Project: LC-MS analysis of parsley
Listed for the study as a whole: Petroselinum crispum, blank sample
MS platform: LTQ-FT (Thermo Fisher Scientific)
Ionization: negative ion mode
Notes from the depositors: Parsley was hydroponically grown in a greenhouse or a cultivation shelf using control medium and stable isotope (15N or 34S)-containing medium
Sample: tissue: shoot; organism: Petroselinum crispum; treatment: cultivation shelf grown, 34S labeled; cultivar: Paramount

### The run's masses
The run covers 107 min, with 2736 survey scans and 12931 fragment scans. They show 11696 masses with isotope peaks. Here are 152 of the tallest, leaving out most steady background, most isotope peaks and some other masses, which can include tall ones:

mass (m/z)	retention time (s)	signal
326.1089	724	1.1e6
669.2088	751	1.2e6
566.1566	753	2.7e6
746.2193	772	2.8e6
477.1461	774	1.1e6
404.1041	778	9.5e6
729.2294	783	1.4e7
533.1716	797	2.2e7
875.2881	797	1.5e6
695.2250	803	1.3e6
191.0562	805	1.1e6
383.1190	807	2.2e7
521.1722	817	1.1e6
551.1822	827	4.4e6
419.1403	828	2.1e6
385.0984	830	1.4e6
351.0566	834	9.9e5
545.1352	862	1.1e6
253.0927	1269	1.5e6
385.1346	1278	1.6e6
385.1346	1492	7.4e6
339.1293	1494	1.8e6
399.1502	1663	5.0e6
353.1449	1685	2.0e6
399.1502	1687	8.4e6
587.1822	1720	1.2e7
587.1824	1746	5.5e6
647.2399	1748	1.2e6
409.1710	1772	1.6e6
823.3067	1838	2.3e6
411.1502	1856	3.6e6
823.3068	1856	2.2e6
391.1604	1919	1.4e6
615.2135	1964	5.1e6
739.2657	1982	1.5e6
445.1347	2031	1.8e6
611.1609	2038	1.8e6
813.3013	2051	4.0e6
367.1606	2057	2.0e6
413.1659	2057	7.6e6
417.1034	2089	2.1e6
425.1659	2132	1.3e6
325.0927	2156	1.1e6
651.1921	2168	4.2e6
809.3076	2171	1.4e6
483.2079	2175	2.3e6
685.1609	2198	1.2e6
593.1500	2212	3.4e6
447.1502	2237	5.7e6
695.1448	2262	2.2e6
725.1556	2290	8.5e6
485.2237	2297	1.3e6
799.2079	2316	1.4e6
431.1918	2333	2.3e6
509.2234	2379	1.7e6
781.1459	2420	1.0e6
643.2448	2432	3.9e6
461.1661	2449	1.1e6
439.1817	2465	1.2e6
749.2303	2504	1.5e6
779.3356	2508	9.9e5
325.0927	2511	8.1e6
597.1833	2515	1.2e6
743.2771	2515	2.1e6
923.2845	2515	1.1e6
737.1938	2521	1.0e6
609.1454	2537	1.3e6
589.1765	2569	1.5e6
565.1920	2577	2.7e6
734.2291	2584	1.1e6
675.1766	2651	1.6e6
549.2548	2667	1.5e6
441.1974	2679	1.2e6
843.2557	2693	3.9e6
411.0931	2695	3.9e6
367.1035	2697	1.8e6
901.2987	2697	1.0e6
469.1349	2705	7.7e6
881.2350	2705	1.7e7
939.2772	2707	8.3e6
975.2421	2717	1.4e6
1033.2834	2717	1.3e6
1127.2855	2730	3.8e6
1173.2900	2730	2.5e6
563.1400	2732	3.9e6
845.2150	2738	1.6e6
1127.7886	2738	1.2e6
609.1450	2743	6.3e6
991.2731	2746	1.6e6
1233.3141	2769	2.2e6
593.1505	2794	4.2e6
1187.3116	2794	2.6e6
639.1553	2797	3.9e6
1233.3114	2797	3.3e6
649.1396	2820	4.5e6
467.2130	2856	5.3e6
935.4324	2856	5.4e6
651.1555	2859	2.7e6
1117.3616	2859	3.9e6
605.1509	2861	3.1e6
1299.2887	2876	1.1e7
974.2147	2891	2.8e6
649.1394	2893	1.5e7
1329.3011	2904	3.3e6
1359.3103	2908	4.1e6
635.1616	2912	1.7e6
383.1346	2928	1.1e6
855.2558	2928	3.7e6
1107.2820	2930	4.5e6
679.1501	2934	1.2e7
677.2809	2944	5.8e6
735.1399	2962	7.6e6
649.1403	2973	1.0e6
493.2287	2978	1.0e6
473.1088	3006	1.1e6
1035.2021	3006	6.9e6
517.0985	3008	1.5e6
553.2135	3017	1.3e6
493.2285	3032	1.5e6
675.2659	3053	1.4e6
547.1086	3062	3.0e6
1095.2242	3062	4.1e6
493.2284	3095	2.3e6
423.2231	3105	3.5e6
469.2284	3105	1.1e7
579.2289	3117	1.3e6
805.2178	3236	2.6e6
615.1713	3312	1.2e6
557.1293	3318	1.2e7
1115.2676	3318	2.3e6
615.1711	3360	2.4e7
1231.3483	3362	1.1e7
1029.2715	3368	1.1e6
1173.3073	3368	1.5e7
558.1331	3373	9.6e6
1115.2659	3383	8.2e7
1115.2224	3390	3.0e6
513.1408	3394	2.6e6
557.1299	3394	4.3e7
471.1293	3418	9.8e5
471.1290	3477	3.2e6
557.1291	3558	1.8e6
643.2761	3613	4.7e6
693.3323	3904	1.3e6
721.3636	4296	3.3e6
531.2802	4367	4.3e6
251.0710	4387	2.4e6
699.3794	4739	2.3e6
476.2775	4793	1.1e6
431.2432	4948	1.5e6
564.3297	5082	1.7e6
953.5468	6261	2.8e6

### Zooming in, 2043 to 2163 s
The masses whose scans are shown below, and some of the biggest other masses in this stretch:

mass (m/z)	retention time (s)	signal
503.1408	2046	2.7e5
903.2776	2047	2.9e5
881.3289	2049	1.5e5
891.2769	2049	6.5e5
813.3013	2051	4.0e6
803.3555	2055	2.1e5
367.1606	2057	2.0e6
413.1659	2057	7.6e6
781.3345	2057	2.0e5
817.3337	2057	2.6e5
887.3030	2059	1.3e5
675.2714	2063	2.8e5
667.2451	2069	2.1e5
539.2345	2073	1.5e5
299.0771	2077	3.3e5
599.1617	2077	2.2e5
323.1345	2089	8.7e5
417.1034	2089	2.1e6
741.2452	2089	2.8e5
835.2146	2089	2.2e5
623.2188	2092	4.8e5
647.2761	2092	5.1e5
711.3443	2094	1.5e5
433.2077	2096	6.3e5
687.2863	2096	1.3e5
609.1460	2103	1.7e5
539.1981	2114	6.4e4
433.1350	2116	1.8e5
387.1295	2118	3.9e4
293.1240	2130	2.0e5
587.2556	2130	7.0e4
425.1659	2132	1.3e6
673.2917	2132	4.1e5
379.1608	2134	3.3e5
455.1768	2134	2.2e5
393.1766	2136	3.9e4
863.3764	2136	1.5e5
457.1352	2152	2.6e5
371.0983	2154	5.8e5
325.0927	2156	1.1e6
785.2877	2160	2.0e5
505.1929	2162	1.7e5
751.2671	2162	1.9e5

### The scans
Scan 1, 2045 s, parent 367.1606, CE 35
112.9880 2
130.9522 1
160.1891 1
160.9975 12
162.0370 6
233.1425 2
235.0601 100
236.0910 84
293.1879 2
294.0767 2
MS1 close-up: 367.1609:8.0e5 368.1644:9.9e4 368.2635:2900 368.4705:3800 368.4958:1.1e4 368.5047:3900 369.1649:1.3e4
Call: Ion formula probably C15H27O10-. A better scan would help confirm this.

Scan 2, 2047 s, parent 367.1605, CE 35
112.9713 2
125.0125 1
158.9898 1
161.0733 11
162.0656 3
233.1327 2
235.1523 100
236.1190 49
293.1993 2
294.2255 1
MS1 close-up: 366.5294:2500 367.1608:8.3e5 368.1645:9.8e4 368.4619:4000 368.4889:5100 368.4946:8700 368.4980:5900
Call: Ion formula probably C15H27O10-. A better scan would help confirm this. Much of the strong signal is not assigned to this ion.

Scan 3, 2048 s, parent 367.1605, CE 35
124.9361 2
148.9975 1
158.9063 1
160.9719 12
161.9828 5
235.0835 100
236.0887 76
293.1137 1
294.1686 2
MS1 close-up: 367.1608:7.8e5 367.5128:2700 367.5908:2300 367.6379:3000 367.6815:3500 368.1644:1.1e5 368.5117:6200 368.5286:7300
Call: Ion formula probably C15H27O10-. A better scan would help confirm this.
Fragment ions: 160.9719: C4HO7-; 235.0835: C9H15O7-

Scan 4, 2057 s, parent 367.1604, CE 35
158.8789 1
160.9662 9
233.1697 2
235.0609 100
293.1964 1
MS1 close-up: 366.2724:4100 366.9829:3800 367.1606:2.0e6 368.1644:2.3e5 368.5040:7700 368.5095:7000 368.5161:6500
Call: Ion formula probably C15H27O10-. A better scan would help confirm this.
Fragment ions: 235.0609: C12H11O5-

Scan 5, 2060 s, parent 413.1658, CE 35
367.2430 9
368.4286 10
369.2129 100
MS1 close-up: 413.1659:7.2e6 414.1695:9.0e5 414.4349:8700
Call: Ion formula probably C16H29O12-. Another ion of the same compound would help confirm this. Much of the strong signal is not assigned to this ion.

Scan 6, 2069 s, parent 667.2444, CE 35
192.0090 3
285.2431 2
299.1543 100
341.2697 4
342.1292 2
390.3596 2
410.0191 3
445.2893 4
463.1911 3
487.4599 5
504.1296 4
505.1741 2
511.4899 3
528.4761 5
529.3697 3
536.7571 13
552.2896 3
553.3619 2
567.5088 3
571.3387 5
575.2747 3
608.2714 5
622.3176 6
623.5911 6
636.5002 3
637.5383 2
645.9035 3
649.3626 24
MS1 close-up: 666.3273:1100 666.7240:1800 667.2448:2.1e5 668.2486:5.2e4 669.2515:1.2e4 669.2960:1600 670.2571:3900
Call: Ion formula probably C28H43O18-. Much of the strong signal is not assigned to this ion.

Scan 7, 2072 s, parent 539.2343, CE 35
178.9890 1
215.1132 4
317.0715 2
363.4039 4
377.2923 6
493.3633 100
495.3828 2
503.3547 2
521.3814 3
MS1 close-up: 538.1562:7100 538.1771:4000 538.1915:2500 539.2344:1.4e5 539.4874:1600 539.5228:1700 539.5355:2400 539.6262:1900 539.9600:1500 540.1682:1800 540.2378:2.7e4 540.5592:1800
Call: Ion formula probably C23H39O14-. Much of the strong signal is not assigned to this ion.

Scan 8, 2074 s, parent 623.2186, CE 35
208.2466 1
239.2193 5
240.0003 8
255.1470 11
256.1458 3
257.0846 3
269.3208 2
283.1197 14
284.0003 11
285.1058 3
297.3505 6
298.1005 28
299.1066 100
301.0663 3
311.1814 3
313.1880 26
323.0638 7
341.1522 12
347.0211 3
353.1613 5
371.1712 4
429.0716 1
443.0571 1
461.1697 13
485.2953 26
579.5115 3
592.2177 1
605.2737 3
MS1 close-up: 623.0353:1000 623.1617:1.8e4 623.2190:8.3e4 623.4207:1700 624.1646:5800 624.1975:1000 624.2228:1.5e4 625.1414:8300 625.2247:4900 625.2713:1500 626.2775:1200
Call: Formula candidates: C20H40N4O16P- 0.72. Assuming C20H40N4O16P-: fragments: 461.1697 C19H30N2O9P-, 353.1613 C18H25O7-, 284.0003 C5H6N3O11-.

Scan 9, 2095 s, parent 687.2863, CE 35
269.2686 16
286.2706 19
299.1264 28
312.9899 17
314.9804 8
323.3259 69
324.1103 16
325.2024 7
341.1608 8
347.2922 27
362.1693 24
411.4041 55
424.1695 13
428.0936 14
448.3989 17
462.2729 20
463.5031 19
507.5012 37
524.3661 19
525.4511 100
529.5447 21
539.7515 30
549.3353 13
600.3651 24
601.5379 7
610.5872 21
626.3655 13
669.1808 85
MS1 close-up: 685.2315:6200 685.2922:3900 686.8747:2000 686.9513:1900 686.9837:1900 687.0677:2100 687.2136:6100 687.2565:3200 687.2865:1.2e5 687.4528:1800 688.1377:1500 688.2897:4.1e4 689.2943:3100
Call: Ion formula probably C32H47O16-. Much of the strong signal is not assigned to this ion.

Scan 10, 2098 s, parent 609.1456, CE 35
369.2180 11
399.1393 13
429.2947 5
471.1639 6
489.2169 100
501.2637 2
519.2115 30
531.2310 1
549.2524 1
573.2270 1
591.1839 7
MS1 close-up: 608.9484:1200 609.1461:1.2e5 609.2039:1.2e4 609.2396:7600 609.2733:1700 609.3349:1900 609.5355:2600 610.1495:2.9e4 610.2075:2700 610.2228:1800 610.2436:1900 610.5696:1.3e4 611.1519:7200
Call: Ion formula probably C27H29O16-. A better scan would help confirm this. Much of the strong signal is not assigned to this ion.

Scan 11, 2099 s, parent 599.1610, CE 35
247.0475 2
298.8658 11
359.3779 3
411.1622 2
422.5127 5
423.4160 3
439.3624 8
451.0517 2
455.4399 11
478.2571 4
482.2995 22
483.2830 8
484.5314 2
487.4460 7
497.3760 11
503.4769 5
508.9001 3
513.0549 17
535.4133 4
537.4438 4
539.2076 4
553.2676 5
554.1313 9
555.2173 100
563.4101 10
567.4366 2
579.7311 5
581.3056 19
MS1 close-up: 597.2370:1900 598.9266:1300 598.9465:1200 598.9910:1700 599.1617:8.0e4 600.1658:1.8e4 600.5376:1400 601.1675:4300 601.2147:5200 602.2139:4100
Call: Ion formula probably C26H31O16-. Much of the strong signal is not assigned to this ion.

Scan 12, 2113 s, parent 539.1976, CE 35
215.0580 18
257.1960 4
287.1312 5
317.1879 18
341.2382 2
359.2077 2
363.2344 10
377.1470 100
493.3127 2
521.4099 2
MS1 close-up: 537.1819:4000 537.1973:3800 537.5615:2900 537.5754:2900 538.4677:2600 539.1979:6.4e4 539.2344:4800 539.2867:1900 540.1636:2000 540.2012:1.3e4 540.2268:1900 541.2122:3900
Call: Ion formula probably C22H35O15-.
Fragment ions: 377.1470: C16H25O10-

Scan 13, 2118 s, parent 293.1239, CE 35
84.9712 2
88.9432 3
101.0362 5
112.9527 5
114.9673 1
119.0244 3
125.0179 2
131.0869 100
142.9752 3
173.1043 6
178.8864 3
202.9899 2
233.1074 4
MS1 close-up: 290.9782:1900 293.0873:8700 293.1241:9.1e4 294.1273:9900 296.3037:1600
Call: Not annotated.

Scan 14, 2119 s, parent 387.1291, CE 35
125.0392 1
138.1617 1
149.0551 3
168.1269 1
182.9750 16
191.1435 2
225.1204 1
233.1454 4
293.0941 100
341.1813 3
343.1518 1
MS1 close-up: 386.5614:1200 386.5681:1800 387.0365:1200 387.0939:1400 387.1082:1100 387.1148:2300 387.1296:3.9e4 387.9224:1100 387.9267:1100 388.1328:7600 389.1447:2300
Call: Ion formula probably C17H23O10-. Much of the strong signal is not assigned to this ion.

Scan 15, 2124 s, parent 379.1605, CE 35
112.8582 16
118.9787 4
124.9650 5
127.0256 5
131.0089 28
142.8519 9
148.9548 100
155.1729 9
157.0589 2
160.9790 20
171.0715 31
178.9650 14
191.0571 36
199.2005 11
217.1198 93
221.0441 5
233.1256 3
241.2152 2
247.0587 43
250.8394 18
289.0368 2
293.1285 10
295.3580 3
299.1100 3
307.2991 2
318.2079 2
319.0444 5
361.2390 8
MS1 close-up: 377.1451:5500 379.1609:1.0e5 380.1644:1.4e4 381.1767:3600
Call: Ion formula probably C16H27O10-. Much of the strong signal is not assigned to this ion.

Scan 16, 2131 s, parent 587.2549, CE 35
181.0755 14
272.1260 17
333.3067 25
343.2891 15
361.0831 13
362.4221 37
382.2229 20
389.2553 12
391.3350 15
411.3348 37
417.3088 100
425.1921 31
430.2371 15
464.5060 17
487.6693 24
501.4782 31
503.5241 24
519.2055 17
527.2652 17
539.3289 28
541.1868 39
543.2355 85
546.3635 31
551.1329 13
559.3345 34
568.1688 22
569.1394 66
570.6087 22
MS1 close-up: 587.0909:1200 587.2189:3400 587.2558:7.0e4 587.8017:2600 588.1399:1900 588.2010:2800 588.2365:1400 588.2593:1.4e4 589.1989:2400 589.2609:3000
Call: Ion formula probably C24H43O16-. A better scan would help confirm this. Much of the strong signal is not assigned to this ion.

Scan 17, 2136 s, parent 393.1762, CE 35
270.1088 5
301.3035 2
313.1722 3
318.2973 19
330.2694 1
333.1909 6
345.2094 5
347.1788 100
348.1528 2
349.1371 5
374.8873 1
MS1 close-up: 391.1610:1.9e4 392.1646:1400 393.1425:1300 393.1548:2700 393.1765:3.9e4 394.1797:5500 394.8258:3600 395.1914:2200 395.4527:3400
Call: Formula candidates: C13H35N2O5P2S- 0.19.

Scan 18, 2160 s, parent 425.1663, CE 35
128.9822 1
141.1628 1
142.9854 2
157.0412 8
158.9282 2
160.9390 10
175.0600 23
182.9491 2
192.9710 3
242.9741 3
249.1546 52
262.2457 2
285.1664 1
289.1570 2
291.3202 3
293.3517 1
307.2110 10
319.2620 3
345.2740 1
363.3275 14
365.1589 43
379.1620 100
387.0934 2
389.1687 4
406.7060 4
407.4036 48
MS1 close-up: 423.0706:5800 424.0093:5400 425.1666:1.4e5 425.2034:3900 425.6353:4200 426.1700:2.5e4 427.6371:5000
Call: Ion formula probably C17H29O12-.

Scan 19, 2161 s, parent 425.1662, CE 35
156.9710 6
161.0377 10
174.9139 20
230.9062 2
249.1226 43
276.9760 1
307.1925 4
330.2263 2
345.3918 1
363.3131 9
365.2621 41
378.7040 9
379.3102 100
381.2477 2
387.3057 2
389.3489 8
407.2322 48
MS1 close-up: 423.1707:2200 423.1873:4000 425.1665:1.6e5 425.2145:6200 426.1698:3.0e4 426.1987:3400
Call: Ion formula probably C17H29O12-. A better scan would help confirm this. Much of the strong signal is not assigned to this ion.

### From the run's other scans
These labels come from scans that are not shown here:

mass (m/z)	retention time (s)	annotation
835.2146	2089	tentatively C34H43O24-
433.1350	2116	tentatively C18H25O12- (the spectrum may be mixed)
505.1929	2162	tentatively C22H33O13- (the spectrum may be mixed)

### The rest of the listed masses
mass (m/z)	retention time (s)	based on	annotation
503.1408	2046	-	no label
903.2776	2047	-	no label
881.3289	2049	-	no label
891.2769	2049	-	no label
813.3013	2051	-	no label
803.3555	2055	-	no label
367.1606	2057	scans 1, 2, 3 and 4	tentatively C15H27O10-
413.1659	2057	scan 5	tentatively C16H29O12- (the spectrum may be mixed)
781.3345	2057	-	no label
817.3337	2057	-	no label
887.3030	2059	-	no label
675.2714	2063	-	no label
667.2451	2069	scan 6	tentatively C28H43O18- (the spectrum may be mixed)
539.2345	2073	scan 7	tentatively C23H39O14- (the spectrum may be mixed)
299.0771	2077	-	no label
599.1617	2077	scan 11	tentatively C26H31O16- (the spectrum may be mixed)
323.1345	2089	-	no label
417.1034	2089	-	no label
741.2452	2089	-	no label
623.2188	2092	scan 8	no label
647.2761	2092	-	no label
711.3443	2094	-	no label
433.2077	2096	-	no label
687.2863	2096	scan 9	tentatively C32H47O16- (the spectrum may be mixed)
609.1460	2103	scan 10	tentatively C27H29O16- (the spectrum may be mixed)
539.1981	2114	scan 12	tentatively C22H35O15-
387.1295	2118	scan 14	tentatively C17H23O10- (the spectrum may be mixed)
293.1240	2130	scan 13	no label
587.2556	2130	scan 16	tentatively C24H43O16- (the spectrum may be mixed)
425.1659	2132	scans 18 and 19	tentatively C17H29O12-
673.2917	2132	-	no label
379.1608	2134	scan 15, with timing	C16H27O10-, probably an in-source fragment of the molecule that gives 425.1659 (tentatively C17H29O12-)
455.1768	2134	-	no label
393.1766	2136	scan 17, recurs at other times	no label (perhaps background, or a peak's tail)
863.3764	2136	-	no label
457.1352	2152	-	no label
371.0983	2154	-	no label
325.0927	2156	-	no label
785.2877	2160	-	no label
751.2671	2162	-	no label